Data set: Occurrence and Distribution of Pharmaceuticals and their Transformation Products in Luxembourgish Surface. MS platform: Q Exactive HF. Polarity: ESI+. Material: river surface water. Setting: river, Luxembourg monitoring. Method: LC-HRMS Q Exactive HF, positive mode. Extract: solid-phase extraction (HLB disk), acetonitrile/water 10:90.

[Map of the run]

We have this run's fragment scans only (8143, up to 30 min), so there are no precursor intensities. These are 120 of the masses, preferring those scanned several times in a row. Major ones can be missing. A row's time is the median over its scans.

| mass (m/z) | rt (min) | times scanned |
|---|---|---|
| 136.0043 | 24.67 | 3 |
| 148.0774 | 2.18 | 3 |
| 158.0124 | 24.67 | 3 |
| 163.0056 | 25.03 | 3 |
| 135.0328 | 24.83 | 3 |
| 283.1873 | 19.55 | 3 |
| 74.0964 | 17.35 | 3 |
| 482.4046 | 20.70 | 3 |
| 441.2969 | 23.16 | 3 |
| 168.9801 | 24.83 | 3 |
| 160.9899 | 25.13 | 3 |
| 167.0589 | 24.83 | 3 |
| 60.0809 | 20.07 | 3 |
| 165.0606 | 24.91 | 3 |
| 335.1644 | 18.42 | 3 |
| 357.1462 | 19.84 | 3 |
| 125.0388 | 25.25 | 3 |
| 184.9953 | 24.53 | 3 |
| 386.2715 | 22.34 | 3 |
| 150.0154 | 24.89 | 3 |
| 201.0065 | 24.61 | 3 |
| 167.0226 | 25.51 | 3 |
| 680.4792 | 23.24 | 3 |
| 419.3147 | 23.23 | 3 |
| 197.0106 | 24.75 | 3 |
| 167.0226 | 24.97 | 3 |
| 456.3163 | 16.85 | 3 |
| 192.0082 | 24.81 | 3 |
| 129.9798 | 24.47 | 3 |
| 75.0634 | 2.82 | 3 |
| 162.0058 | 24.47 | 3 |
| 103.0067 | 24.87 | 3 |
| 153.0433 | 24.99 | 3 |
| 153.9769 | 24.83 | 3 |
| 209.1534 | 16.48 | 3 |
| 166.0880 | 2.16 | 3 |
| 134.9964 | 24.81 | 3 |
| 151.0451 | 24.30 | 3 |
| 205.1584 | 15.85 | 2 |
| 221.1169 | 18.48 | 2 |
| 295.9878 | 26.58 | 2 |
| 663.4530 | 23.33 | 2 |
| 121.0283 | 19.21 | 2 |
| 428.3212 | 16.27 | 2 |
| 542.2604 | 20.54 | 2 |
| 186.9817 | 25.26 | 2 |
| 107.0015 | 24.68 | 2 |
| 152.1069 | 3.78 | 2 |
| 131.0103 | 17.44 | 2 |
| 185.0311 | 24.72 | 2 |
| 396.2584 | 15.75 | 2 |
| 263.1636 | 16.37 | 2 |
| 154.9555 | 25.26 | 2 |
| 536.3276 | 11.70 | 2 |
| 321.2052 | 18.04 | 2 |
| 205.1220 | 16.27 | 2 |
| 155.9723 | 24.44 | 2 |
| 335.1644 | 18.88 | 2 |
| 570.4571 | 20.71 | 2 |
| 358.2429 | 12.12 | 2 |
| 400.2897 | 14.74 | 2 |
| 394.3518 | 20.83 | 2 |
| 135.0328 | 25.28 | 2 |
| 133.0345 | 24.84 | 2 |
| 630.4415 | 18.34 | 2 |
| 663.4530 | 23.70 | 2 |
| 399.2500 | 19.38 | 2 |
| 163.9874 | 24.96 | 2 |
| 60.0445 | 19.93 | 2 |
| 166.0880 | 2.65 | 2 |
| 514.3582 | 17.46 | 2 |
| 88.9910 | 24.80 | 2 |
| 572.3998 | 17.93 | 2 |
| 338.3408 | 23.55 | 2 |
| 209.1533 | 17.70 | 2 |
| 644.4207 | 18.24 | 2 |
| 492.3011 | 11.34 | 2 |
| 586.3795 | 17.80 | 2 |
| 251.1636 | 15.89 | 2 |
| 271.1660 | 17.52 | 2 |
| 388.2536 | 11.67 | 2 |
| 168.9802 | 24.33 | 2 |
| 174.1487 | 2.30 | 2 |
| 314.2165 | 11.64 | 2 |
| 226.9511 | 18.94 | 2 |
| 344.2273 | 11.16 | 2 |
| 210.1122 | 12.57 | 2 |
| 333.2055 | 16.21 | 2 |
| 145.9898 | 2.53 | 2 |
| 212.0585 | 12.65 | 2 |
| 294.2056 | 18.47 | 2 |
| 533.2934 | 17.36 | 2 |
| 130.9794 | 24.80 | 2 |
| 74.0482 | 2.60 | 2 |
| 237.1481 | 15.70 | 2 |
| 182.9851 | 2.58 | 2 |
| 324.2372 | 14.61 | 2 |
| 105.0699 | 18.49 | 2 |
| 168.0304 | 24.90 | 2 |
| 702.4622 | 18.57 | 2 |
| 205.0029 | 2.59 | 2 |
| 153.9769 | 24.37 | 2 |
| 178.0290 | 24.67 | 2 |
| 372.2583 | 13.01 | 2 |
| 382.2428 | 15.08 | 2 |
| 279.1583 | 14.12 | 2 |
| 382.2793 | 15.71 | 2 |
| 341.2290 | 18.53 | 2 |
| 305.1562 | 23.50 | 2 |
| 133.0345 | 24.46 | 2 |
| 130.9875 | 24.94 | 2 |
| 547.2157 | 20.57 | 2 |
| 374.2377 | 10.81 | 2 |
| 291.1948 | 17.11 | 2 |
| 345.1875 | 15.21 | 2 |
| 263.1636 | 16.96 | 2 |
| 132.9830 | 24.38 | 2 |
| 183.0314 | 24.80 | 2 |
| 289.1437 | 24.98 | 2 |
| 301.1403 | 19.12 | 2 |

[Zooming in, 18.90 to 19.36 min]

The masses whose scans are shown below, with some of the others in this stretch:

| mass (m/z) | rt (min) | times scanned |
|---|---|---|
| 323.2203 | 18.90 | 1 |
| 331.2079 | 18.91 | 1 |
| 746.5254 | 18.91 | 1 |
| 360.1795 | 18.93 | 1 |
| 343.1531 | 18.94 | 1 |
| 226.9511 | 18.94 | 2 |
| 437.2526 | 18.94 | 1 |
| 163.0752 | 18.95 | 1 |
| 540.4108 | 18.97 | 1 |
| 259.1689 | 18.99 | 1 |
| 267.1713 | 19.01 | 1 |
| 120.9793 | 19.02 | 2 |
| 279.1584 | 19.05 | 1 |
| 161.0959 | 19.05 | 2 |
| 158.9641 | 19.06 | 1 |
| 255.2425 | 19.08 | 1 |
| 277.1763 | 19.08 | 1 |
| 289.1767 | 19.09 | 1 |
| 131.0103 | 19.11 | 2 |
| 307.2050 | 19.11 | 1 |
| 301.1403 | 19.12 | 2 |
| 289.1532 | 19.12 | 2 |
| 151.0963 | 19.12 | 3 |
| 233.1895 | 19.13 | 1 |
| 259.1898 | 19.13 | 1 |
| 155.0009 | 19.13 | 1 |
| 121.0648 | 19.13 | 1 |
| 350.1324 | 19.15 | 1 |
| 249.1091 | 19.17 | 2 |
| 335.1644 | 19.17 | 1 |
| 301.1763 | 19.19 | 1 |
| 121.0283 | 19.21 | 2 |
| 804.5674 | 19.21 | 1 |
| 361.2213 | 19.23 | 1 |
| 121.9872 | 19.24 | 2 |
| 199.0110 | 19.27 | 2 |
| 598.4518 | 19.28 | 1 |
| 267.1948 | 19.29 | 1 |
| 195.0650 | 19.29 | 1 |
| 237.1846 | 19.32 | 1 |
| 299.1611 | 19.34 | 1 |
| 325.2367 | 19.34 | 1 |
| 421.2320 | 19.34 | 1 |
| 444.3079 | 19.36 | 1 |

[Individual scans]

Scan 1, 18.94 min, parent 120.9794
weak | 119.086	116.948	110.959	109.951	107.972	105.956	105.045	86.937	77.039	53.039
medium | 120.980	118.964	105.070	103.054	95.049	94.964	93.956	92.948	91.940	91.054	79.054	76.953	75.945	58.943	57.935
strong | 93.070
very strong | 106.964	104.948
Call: Reads as inorganic or metal-containing ion. Estimated probability 0.80.

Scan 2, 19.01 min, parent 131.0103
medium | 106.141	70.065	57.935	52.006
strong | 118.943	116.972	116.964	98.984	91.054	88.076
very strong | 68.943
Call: Reads as inorganic or metal-containing ion. Estimated probability 0.80.

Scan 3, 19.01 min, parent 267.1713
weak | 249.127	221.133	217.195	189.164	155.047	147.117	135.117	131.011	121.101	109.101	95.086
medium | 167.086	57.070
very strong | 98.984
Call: Formula candidates: C12H28O4P+, score 0.57. If right, neutral C12H27O4P, [M+H]+. Assuming C12H28O4P+: assigned ions: 98.984 H4O4P+, 57.070 C4H9+.

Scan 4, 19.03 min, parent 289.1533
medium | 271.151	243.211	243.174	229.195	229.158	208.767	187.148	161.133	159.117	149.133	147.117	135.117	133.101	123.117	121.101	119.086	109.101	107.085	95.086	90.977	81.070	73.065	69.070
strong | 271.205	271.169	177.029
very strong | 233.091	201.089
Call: Mass differences fit C4H8 to 233.091. Low-mass fragments fit 161.133 C12H17+, 159.117 C12H15+, 149.133 C11H17+, 147.117 C11H15+, 135.117 C10H15+, 133.101 C10H13+, 123.117 C9H15+, 121.101 C9H13+, 119.086 C9H11+, 109.101 C8H13+, 107.085 C8H11+, 95.086 C7H11+, 81.070 C6H9+, 73.065 C4H9O+, 69.070 C5H9+.

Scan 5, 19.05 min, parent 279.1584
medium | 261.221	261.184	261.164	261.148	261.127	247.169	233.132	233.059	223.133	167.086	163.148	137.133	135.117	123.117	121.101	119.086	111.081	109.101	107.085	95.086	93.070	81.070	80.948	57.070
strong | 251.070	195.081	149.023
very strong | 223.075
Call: Ion C16H23O4+, likely [M+H]+ of C16H22O4; structure open.

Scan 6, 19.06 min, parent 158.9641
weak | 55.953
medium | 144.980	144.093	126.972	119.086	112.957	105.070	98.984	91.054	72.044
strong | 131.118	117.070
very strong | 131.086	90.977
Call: Reads as salt cluster ion. This scan alone may not settle the call. Estimated probability 0.78.

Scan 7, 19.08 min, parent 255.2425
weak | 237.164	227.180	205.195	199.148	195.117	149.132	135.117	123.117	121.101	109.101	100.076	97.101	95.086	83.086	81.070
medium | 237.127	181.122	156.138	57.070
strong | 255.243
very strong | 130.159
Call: Ion C15H31N2O+, likely [M+H]+ of C15H30N2O; structure open. Estimated probability 0.76.
Fragment ions: m/z 57.070 C4H9+ (C11H22N2O lost); m/z 83.086 C6H11+ (C9H20N2O lost); m/z 95.086 C7H11+ (C8H20N2O lost); m/z 109.101 C8H13+ (C7H18N2O lost); m/z 130.159 C8H20N+ (C7H11NO lost); m/z 156.138 C9H18NO+ (C6H13N lost); m/z 255.243 C15H31N2O+ precursor

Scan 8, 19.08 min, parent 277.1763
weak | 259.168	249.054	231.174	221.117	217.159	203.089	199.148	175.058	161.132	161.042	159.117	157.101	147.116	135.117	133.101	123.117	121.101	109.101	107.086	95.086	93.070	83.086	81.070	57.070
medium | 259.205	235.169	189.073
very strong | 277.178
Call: Ion formula probably C15H26NaO3+. This scan alone may not settle the call. Estimated probability 0.70.
Fragment ions: m/z 57.070 C4H9+; m/z 81.070 C6H9+ (C9H17NaO3 lost); m/z 83.086 C6H11+ (C9H15NaO3 lost); m/z 93.070 C7H9+ (C8H17NaO3 lost); m/z 95.086 C7H11+ (C8H15NaO3 lost); m/z 107.086 C8H11+ (C7H15NaO3 lost); m/z 109.101 C8H13+ (C7H13NaO3 lost); m/z 121.101 C9H13+ (C6H13NaO3 lost); m/z 123.117 C9H15+ (C6H11NaO3 lost); m/z 133.101 C10H13+; m/z 135.117 C10H15+ (C5H11NaO3 lost); m/z 147.116 C11H15+; m/z 157.101 C12H13+; m/z 159.117 C12H15+; m/z 161.132 C12H17+; m/z 199.148 C15H19+; m/z 217.159 C15H21O+; m/z 235.169 C15H23O2+; m/z 259.168 C15H24NaO2+ (H2O lost); m/z 277.178 C15H26NaO3+ precursor

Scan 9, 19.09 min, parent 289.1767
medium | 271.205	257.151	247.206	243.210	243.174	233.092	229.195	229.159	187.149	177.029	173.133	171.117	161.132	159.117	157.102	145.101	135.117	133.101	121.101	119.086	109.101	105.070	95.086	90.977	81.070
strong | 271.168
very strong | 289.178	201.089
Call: Low-mass fragments fit 161.132 C12H17+, 135.117 C10H15+, 133.101 C10H13+, 121.101 C9H13+, 119.086 C9H11+, 109.101 C8H13+, 105.070 C8H9+, 95.086 C7H11+, 81.070 C6H9+.

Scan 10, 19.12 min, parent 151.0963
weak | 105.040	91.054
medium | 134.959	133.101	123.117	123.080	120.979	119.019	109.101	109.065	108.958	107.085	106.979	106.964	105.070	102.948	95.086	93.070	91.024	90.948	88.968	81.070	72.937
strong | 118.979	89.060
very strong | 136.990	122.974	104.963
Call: Ion C6H15O4+, likely [M+H]+ of C6H14O4; structure open. Much of the strong signal is not assigned to this ion.

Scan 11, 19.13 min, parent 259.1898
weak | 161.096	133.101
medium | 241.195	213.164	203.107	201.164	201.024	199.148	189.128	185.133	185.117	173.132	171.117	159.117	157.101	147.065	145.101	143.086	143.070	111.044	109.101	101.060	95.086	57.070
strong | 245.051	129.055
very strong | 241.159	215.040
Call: Ion C14H27O4+, likely [M+H]+ of C14H26O4; structure open.

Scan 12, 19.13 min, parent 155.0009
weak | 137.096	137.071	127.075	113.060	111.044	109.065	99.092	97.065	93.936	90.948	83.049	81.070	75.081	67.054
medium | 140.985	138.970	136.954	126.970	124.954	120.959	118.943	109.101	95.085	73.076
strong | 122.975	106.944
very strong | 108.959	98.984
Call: Ion formula probably C3H7O5S+. Estimated probability 0.66.
Fragment ions: m/z 108.959 CHO4S+ (C2H6O lost); m/z 120.959 C2HO4S+; m/z 122.975 C2H3O4S+ (CH4O lost); m/z 124.954 CHO5S+ (C2H6 lost); m/z 126.970 CH3O5S+ (C2H4 lost); m/z 138.970 C2H3O5S+ (CH4 lost); m/z 140.985 C2H5O5S+ (CH2 lost)

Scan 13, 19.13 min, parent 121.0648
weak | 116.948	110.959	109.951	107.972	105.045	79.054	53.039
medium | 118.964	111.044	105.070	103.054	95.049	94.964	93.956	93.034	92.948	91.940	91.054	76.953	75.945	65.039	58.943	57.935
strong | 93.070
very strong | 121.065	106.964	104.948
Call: Ion formula probably C8H9O+.

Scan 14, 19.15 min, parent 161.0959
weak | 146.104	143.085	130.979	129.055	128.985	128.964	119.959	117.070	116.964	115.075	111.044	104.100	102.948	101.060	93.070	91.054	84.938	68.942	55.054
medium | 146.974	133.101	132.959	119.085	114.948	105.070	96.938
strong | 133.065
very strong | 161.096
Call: Composition C11H13O+; not identified further.

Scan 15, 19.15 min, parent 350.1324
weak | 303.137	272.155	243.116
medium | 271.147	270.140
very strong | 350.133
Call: Ion C17H21FN3O2S+, likely [M+H]+ of C17H20FN3O2S; structure open. Estimated probability 0.74.
Fragment ions: m/z 243.116 C11H19N2O2S+ (C6H2FN lost); m/z 270.140 C16H17FN3+ (CH4O2S lost); m/z 271.147 C16H18FN3+•; m/z 272.155 C16H19FN3+ (CH2O2S lost); m/z 350.133 C17H21FN3O2S+ precursor
Possible structures for C17H20FN3O2S [M+H]+ (probability): C=Cc1c(-c2ccc(F)cc2)nc(N(C)S(C)(=O)=O)nc1C(C)C 0.27; none of these 0.73

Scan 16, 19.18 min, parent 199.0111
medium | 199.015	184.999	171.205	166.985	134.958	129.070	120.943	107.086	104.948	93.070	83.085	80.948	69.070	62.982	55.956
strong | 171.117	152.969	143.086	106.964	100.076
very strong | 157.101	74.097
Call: Likely nickel adduct ion: NiC4H13O5+. Estimated probability 0.73.

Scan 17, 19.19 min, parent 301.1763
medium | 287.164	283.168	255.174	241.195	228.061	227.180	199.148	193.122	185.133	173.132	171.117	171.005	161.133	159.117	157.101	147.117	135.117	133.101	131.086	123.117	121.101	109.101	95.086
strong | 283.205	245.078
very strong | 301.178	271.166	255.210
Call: Ion formula probably C14H25N2O5+. The call may need more than this one scan.

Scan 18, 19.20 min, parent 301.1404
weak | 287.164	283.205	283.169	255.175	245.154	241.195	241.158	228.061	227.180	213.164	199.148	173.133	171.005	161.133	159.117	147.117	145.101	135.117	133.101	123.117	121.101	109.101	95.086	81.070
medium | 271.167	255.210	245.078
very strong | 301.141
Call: Appears at about the same time as scan 5, and together they fit one molecule, C16H22O4, as [M+H]+ there and [M+Na]+ here. That would make the ion C16H22NaO4+.

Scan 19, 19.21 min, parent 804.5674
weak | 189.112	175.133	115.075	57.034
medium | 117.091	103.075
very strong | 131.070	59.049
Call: Ion formula probably C39H82NO15+. Estimated probability 0.69.
Fragment ions: m/z 57.034 C3H5O+; m/z 59.049 C3H7O+; m/z 103.075 C5H11O2+; m/z 117.091 C6H13O2+; m/z 131.070 C6H11O3+
Possible structures for C39H78O15 [M+NH4]+ (probability): CC(O)COC(C)COC(C)COC(C)COC(C)COC(C)COC(C)COC(C)COC(C)COC(C)COC(C)COC(C)COC(C)C(=O)O (in silico) 0.11; CC(O)COC(C)COC(C)COC(C)COC(C)COC(C)COC(C)COC(C)COC(C)COC(C)COC(C)COC(C)COCCC(=O)O 0.06; none of these 0.83

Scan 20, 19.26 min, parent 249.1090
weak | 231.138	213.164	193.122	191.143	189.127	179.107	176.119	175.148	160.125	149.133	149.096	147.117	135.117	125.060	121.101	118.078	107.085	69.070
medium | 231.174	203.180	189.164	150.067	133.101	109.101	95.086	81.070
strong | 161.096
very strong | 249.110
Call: Ion formula probably C12H18NaO4+. Another ion of the same compound would help confirm this. Estimated probability 0.64.
Fragment ions: m/z 69.070 C5H9+ (C7H9NaO4 lost); m/z 81.070 C6H9+ (C6H9NaO4 lost); m/z 95.086 C7H11+ (C5H7NaO4 lost); m/z 107.085 C8H11+ (C4H7NaO4 lost); m/z 109.101 C8H13+ (C4H5NaO4 lost); m/z 121.101 C9H13+ (C3H5NaO4 lost); m/z 125.060 C7H9O2+ (C5H9NaO2 lost); m/z 133.101 C10H13+ (C2H5NaO4 lost); m/z 135.117 C10H15+ (C2H3NaO4 lost); m/z 147.117 C11H15+ (CH3NaO4 lost); m/z 149.096 C10H13O+ (C2H5NaO3 lost); m/z 150.067 C9H10O2+•; m/z 161.096 C11H13O+; m/z 179.107 C11H15O2+ (CH3NaO2 lost); m/z 249.110 C12H18NaO4+ precursor

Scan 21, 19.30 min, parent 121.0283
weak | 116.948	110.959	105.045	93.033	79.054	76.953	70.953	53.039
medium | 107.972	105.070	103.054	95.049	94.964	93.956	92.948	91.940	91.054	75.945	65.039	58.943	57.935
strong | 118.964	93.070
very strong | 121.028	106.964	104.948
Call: Ion formula probably C7H5O2+. Much of the strong signal is not assigned to this ion.

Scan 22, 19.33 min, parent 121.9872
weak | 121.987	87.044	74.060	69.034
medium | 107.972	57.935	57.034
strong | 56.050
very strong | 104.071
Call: Reads as inorganic or metal-containing ion. This scan alone may not settle the call. Estimated probability 0.77.

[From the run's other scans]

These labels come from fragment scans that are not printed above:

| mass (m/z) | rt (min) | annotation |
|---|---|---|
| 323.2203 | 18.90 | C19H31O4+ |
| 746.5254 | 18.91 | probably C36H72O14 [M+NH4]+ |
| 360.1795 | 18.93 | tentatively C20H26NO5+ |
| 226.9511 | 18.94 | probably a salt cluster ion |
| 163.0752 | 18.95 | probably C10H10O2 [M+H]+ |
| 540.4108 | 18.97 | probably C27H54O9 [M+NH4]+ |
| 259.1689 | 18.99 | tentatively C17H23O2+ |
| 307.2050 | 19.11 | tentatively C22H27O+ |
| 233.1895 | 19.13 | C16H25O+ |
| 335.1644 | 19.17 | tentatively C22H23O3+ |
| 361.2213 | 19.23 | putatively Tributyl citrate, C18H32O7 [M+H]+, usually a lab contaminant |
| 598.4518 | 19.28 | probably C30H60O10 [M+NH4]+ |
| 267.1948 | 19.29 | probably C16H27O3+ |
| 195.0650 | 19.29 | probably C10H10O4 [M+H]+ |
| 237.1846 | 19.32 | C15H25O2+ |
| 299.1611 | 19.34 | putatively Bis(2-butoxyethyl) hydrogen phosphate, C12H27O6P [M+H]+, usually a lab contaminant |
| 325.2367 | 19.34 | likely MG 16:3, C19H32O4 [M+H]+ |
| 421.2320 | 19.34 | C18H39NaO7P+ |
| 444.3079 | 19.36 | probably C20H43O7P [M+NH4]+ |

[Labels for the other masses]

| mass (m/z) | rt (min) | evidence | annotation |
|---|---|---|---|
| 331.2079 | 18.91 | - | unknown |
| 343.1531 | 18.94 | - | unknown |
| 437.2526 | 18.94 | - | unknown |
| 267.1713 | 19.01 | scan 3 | unknown |
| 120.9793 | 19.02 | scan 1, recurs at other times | probably an inorganic or metal-containing ion (perhaps background, or a peak's tail) |
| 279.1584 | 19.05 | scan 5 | probably C16H22O4 [M+H]+ |
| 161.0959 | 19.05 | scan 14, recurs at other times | probably C11H13O+ (perhaps background, or a peak's tail) |
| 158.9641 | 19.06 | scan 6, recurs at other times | probably a salt cluster ion (perhaps background, or a peak's tail) |
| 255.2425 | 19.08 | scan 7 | probably C15H30N2O [M+H]+ |
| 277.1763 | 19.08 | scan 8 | tentatively C15H26NaO3+ |
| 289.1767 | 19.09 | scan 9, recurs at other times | unknown (perhaps background, or a peak's tail) |
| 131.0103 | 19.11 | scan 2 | probably an inorganic or metal-containing ion |
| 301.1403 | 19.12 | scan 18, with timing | probably [M+Na]+ of the molecule that gives 279.1584 (C16H22O4) |
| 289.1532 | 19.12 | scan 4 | unknown |
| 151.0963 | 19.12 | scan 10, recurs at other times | probably C6H14O4 [M+H]+ (the spectrum may be mixed) (perhaps background, or a peak's tail) |
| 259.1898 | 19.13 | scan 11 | probably C14H26O4 [M+H]+ |
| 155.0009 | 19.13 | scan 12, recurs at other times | tentatively C3H7O5S+ (perhaps background, or a peak's tail) |
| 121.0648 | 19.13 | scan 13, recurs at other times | tentatively C8H9O+ (perhaps background, or a peak's tail) |
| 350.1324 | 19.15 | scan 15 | probably C17H20FN3O2S [M+H]+ |
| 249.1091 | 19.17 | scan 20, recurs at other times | tentatively C12H18NaO4+ (perhaps background, or a peak's tail) |
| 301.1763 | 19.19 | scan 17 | tentatively C14H25N2O5+ |
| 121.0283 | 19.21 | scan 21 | tentatively C7H5O2+ (the spectrum may be mixed) |
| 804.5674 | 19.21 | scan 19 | tentatively C39H82NO15+ |
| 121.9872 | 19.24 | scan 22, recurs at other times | probably an inorganic or metal-containing ion (perhaps background, or a peak's tail) |
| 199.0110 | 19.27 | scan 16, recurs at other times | probably a nickel adduct ion (perhaps background, or a peak's tail) |

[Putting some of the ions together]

- At 19.05 min, 2 masses probably come from one molecule, C16H22O4: 279.1584 [M+H]+ and 301.1403 [M+Na]+.